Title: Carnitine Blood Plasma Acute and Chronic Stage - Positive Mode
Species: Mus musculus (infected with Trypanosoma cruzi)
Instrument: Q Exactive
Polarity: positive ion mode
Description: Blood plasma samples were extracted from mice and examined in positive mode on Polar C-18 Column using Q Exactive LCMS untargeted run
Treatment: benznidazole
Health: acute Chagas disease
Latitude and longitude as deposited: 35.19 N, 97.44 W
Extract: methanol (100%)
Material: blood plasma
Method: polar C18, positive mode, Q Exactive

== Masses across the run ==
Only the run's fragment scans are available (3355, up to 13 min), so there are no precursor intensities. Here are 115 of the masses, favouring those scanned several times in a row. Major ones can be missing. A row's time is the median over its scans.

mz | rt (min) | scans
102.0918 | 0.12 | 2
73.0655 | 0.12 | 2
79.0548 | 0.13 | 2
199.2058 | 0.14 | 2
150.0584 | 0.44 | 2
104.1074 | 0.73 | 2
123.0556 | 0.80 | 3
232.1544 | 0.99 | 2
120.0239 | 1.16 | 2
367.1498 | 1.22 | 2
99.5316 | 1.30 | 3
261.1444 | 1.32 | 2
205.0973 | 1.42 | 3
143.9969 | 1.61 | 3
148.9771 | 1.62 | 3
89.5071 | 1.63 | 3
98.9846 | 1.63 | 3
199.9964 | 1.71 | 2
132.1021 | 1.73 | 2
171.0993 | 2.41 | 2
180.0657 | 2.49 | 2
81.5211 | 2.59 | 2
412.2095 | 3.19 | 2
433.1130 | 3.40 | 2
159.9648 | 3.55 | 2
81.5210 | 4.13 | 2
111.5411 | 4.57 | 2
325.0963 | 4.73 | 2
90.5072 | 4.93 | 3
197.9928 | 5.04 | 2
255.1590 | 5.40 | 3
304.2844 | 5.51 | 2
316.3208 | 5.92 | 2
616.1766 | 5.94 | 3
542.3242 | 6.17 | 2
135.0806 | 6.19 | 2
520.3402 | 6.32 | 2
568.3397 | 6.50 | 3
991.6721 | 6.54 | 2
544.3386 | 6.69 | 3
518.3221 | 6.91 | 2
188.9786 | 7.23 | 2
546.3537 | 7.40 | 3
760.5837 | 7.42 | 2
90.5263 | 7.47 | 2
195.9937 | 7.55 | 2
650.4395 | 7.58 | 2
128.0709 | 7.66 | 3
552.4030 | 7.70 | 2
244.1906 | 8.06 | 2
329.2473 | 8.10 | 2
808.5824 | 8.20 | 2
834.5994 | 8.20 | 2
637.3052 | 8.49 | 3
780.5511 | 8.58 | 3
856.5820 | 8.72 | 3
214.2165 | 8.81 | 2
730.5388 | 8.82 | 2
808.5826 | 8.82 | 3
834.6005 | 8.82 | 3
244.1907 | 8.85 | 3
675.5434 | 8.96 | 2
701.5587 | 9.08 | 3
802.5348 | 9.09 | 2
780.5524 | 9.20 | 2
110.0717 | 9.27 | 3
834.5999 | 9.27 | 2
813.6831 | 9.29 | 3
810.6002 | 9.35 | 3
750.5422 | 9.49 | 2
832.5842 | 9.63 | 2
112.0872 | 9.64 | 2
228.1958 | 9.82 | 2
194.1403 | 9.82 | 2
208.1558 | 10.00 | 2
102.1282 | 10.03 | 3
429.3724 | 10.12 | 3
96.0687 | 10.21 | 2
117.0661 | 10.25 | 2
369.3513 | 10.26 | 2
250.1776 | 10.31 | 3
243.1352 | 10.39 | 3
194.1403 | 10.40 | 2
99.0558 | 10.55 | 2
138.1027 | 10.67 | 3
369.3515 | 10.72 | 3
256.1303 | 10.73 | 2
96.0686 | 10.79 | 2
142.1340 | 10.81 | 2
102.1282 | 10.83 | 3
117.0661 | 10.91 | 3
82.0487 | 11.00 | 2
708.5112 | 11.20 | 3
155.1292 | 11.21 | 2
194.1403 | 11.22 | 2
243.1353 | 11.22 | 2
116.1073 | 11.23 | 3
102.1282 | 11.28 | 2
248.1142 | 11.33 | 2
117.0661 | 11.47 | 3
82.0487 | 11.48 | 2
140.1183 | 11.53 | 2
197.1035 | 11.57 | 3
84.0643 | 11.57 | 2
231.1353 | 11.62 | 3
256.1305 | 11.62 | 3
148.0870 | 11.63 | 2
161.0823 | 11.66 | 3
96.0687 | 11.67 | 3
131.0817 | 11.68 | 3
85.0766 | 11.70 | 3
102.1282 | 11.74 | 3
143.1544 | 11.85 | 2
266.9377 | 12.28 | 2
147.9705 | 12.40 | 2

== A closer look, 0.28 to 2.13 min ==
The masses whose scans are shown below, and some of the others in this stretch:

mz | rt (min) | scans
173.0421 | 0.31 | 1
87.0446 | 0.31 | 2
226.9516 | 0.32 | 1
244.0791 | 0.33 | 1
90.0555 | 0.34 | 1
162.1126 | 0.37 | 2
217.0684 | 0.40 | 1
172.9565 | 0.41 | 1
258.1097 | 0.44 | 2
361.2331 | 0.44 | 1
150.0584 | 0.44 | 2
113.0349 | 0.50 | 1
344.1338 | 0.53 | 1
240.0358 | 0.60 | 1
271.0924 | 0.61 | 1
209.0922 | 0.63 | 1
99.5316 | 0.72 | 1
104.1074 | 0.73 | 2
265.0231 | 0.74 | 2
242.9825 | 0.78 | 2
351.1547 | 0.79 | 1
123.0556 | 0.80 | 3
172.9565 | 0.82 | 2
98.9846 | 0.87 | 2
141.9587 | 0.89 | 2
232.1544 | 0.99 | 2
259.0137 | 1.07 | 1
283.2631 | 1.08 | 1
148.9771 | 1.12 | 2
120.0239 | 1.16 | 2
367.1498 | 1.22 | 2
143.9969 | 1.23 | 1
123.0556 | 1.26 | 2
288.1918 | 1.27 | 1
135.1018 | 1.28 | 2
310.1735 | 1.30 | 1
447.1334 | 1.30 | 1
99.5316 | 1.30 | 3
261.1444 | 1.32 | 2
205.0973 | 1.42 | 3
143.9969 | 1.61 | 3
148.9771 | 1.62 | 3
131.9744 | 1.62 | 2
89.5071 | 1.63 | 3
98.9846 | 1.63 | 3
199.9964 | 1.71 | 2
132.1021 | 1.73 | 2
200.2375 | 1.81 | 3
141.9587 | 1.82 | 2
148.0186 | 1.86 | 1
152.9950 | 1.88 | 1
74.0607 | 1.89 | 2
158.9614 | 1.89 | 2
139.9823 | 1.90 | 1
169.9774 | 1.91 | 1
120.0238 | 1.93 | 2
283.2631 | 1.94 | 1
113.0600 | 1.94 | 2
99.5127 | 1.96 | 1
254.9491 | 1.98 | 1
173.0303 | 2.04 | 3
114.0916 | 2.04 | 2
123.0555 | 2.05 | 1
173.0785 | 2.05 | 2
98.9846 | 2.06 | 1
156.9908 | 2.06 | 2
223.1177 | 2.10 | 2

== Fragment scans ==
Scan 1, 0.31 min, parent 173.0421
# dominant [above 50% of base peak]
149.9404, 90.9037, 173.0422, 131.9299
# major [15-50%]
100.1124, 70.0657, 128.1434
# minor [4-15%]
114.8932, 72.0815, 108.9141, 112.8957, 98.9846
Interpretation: Formula: undetermined. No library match.

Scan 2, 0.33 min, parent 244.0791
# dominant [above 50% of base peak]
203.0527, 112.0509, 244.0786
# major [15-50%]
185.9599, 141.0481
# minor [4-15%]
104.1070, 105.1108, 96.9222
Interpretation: Low-mass fragments fit 112.0509 C4H6N3O+, 104.1070 C5H14NO+. Formula: undetermined. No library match.

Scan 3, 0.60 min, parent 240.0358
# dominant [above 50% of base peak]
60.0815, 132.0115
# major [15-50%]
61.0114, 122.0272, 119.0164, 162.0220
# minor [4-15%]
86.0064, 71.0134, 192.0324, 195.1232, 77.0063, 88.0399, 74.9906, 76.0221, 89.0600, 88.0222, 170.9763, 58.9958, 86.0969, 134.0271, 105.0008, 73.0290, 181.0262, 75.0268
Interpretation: Likely formula C7H13NO4S2 ([M+H]+, ion C7H14NO4S2+). Class: Carboxylic acids and derivatives. A better scan would help confirm this.
Candidates for C7H13NO4S2 [M+H]+, with the chance of each: CSC(CC(=O)O)SCC(N)C(=O)O (in silico), p=0.19; something else, p=0.81
Peak assignments: 192.0324: C6H10NO4S+ loss of CH4S; 162.0220: C5H8NO3S+ loss of C2H6OS; 134.0271: C4H8NO2S+; 132.0115: C4H6NO2S+; 122.0272: C3H8NO2S+; 119.0164: C4H7O2S+; 105.0008: C3H5O2S+; 89.0600: C4H9O2+; 88.0399: C3H6NO2+; 88.0222: C3H6NS+; 86.0969: C5H12N+; 86.0064: C3H4NS+; 77.0063: C2H5OS+; 76.0221: C2H6NS+; 75.0268: C3H7S+; 74.9906: C2H3OS+; 73.0290: C3H5O2+; 71.0134: C3H3O2+; 61.0114: C2H5S+; 60.0815: C3H10N+; 58.9958: C2H3S+

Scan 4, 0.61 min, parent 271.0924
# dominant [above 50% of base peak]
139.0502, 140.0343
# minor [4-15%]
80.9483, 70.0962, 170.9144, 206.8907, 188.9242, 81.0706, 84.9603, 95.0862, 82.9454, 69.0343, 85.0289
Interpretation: Likely formula C11H14N2O6 ([M+H]+, ion C11H15N2O6+).
Candidates for C11H14N2O6 [M+H]+, with the chance of each: 1 Beta-ribofuranosylpyridin-4-one 3-carboxamide, NC(=O)c1cn(C2OC(CO)C(O)C2O)ccc1=O, p=0.13; NC(=O)c1cccn(C2OC(CO)C(O)C2O)c1=O, p=0.06; something else, p=0.81
Peak assignments: 140.0343: C6H6NO3+; 139.0502: C6H7N2O2+; 95.0862: C7H11+; 85.0289: C4H5O2+; 81.0706: C6H9+; 69.0343: C4H5O+

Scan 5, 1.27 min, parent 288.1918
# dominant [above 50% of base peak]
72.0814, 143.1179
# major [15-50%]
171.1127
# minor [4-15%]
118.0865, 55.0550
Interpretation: [M+H]+ of C13H25N3O4; probably Ala-Val-Val, CC(N)C(=O)NC(C(=O)NC(C(=O)O)C(C)C)C(C)C or a near isomer. Class: Polypeptides.
Peak assignments: 171.1127: C8H15N2O2+; 143.1179: C7H15N2O+; 118.0865: C5H12NO2+; 72.0814: C4H10N+; 55.0550: C4H7+

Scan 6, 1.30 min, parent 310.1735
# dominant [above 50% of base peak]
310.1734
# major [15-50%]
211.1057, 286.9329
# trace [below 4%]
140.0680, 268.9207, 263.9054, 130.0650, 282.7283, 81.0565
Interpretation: Elutes with scan 5, and the two masses fit one molecule, C13H25N3O4, as [M+H]+ there and [M+Na]+ here. [M+Na]+ of C13H25N3O4; a weak lead is Ala-Val-Val, CC(N)C(=O)NC(C(=O)NC(C(=O)O)C(C)C)C(C)C or something close to it. Class: Polypeptides. This ion alone may not settle the call.
Peak assignments: 310.1734: C13H25N3NaO4+ precursor; 211.1057: C8H16N2NaO3+ loss of C5H9NO; 130.0650: C9H8N+

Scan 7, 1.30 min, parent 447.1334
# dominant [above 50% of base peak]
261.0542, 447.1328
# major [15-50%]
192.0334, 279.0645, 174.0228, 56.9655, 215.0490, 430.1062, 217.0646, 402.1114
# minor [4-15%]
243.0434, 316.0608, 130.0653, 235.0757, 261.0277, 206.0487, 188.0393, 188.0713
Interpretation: Ranked ion formulas (unconfirmed): C20H23N4O6S+, score 0.76. Under C20H23N4O6S+: assigned product ions: 430.1062 C20H20N3O6S+, 402.1114 C19H20N3O5S+, 279.0645 C9H15N2O6S+, 206.0487 C7H12NO4S+, 192.0334 C6H10NO4S+, 188.0713 C11H10NO2+, 174.0228 C6H8NO3S+, 130.0653 C9H8N+. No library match.

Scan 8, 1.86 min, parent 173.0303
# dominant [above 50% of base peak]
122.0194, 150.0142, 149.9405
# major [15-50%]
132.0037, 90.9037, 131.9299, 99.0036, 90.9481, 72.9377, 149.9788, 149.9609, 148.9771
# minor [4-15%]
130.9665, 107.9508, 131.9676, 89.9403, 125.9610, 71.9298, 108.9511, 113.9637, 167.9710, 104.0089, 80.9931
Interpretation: Likely inorganic or metal-containing ion. A better scan would help confirm this.

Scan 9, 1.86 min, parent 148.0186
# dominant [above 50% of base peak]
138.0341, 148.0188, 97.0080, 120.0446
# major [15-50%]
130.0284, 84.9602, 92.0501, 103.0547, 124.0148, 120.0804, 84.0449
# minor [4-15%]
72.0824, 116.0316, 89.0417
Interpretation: Formula: undetermined. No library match.

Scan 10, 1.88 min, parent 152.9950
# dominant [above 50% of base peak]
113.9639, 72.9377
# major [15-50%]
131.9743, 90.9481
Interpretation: Likely inorganic or metal-containing ion.

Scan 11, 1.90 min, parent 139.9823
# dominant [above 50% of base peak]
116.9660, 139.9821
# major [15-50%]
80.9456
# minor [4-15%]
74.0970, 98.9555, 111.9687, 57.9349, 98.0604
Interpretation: Likely inorganic or metal-containing ion.

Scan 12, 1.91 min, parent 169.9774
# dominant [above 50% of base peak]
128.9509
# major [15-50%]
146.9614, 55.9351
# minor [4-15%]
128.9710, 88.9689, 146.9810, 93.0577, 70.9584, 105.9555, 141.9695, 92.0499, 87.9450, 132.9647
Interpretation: Likely inorganic or metal-containing ion.

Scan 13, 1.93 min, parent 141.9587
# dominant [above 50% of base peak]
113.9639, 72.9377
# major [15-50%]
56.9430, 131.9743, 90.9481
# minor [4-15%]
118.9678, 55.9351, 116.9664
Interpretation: Likely inorganic or metal-containing ion.

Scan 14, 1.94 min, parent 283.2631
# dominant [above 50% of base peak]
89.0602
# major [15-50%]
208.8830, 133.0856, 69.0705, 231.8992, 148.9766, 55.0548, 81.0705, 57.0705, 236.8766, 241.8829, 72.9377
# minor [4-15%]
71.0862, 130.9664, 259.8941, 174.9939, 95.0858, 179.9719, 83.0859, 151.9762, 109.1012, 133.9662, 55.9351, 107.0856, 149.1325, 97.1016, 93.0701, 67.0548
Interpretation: A weak lead: FA 18:1, C18H34O2, [M+H]+. Some main peaks are unassigned, so the spectrum may be mixed.

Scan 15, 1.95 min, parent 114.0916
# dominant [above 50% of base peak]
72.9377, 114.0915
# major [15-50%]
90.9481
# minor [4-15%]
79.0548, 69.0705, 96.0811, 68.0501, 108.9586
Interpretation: Ion formula probably C6H12NO+. Some main peaks are unassigned, so the spectrum may be mixed.

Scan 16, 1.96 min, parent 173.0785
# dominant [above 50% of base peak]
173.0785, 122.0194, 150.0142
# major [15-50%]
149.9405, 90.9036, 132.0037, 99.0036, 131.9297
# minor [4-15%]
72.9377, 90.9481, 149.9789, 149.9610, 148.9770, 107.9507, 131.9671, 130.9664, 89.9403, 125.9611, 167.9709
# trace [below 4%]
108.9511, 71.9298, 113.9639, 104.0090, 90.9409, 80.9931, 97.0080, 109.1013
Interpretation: Composition C6H14NaO4+; not identified further. This ion alone may not settle the call. Some main peaks are unassigned, so the spectrum may be mixed.

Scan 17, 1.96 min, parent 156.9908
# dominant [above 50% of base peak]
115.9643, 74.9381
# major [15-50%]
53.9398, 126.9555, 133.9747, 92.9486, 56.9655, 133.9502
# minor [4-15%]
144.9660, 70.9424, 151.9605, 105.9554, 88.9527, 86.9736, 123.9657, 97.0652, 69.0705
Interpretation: Likely inorganic or metal-containing ion.

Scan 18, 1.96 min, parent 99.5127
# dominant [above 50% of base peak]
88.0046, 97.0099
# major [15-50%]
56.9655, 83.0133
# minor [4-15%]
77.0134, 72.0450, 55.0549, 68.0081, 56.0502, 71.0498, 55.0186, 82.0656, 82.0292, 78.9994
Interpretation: Formula: undetermined. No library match.

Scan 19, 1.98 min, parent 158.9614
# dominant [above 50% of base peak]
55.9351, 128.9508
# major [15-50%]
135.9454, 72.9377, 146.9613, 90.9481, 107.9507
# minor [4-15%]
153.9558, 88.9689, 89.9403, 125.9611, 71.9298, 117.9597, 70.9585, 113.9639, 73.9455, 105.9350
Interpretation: Likely salt cluster ion.

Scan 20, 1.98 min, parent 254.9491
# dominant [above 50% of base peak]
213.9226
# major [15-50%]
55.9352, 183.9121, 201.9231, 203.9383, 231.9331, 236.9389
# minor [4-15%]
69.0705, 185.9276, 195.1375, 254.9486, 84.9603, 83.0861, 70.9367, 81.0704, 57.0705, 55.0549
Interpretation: Probably not a sample metabolite as such: iron adduct ion, FeC7H6N3O2Cl+.

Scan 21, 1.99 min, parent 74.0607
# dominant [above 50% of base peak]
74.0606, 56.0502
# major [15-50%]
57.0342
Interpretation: Ion formula probably C3H8NO+.
Candidates for C3H7NO [M+H]+, with the chance of each: 2-aminoprop-2-en-1-ol, C=C(N)CO, p=0.15; N-Methylacetamide, CNC(C)=O, p=0.11; Propanamide, CCC(N)=O, p=0.09; 3-aminoprop-2-en-1-ol, NC=CCO, p=0.08; Aminoacetone, CC(=O)CN, p=0.07; something else, p=0.50
Peak assignments: 74.0606: C3H8NO+ precursor; 57.0342: C3H5O+ loss of NH3; 56.0502: C3H6N+ loss of H2O

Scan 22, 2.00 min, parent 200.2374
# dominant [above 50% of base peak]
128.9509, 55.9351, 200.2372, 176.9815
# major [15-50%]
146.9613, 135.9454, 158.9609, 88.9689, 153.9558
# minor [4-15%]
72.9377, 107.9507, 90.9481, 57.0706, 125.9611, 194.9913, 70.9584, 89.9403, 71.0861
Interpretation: Ion formula probably C13H30N+. The call may need more than this one scan. Some main peaks are unassigned, so the spectrum may be mixed.

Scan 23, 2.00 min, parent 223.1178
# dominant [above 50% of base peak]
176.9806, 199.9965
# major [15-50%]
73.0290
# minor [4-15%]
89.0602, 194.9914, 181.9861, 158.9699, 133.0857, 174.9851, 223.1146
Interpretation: Composition C9H19O6+; not identified further. Some main peaks are unassigned, so the spectrum may be mixed.

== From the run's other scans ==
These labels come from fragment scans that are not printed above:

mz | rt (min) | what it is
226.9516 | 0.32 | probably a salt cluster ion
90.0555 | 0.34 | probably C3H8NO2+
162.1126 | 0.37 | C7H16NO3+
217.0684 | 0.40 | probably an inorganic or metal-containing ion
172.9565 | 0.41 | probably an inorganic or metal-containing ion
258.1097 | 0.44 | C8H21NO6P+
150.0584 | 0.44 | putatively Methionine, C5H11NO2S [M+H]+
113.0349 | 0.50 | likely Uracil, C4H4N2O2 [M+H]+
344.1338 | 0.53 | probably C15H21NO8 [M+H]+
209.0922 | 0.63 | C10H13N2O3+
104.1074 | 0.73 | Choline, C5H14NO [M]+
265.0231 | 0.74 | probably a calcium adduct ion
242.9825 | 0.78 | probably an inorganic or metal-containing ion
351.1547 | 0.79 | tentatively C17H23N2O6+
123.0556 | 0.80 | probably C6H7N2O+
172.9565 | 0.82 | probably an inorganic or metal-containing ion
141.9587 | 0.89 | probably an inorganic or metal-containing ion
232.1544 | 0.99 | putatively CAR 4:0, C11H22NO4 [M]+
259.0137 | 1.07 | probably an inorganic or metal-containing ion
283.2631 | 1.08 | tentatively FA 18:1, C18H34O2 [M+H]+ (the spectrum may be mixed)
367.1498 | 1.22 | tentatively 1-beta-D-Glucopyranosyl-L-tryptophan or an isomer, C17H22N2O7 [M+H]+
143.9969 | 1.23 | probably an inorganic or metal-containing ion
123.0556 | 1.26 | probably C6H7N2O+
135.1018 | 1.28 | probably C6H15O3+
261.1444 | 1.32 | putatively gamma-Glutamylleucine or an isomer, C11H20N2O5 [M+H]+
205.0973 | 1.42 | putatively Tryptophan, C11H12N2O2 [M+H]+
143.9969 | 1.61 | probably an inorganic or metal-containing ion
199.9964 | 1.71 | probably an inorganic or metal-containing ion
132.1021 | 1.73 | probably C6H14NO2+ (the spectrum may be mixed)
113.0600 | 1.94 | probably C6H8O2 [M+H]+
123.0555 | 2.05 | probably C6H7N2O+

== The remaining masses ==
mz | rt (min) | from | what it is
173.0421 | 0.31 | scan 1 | unknown
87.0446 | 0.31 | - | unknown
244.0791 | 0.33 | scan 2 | unknown
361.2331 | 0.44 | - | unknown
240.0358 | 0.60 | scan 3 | probably C7H13NO4S2 [M+H]+
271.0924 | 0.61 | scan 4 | probably C11H14N2O6 [M+H]+
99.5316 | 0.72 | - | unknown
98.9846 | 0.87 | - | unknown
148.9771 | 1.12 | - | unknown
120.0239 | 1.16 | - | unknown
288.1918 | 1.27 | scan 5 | likely Ala-Val-Val or an isomer, C13H25N3O4 [M+H]+
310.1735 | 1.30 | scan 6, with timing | probably [M+Na]+ of the molecule that gives 288.1918 (likely Ala-Val-Val or an isomer)
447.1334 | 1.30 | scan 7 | unknown
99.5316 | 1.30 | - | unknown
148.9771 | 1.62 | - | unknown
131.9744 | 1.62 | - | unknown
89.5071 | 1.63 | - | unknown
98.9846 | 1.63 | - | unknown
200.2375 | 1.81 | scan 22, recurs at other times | tentatively C13H30N+ (the spectrum may be mixed) (perhaps background, or a peak's tail)
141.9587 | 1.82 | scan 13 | probably an inorganic or metal-containing ion
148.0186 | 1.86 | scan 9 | unknown
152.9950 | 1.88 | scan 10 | probably an inorganic or metal-containing ion
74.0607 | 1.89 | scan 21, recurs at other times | tentatively C3H8NO+ (perhaps background, or a peak's tail)
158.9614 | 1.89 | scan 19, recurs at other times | probably a salt cluster ion (perhaps background, or a peak's tail)
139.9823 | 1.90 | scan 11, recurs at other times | probably an inorganic or metal-containing ion (perhaps background, or a peak's tail)
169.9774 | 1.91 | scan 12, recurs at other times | probably an inorganic or metal-containing ion (perhaps background, or a peak's tail)
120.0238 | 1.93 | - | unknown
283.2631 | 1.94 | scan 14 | tentatively FA 18:1, C18H34O2 [M+H]+ (the spectrum may be mixed)
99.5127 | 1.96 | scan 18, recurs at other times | unknown (perhaps background, or a peak's tail)
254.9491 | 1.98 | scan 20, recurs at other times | probably an iron adduct ion (perhaps background, or a peak's tail)
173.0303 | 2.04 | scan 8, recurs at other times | probably an inorganic or metal-containing ion (perhaps background, or a peak's tail)
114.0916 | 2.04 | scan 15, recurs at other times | tentatively C6H12NO+ (the spectrum may be mixed) (perhaps background, or a peak's tail)
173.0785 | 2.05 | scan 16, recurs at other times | probably C6H14NaO4+ (the spectrum may be mixed) (perhaps background, or a peak's tail)
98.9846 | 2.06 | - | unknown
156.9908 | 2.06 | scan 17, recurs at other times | probably an inorganic or metal-containing ion (perhaps background, or a peak's tail)
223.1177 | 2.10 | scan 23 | probably C9H19O6+ (the spectrum may be mixed)

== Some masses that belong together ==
- At 1.27 min, 2 masses probably come from one molecule, likely Ala-Val-Val or an isomer (C13H25N3O4): 288.1918 [M+H]+ and 310.1735 [M+Na]+.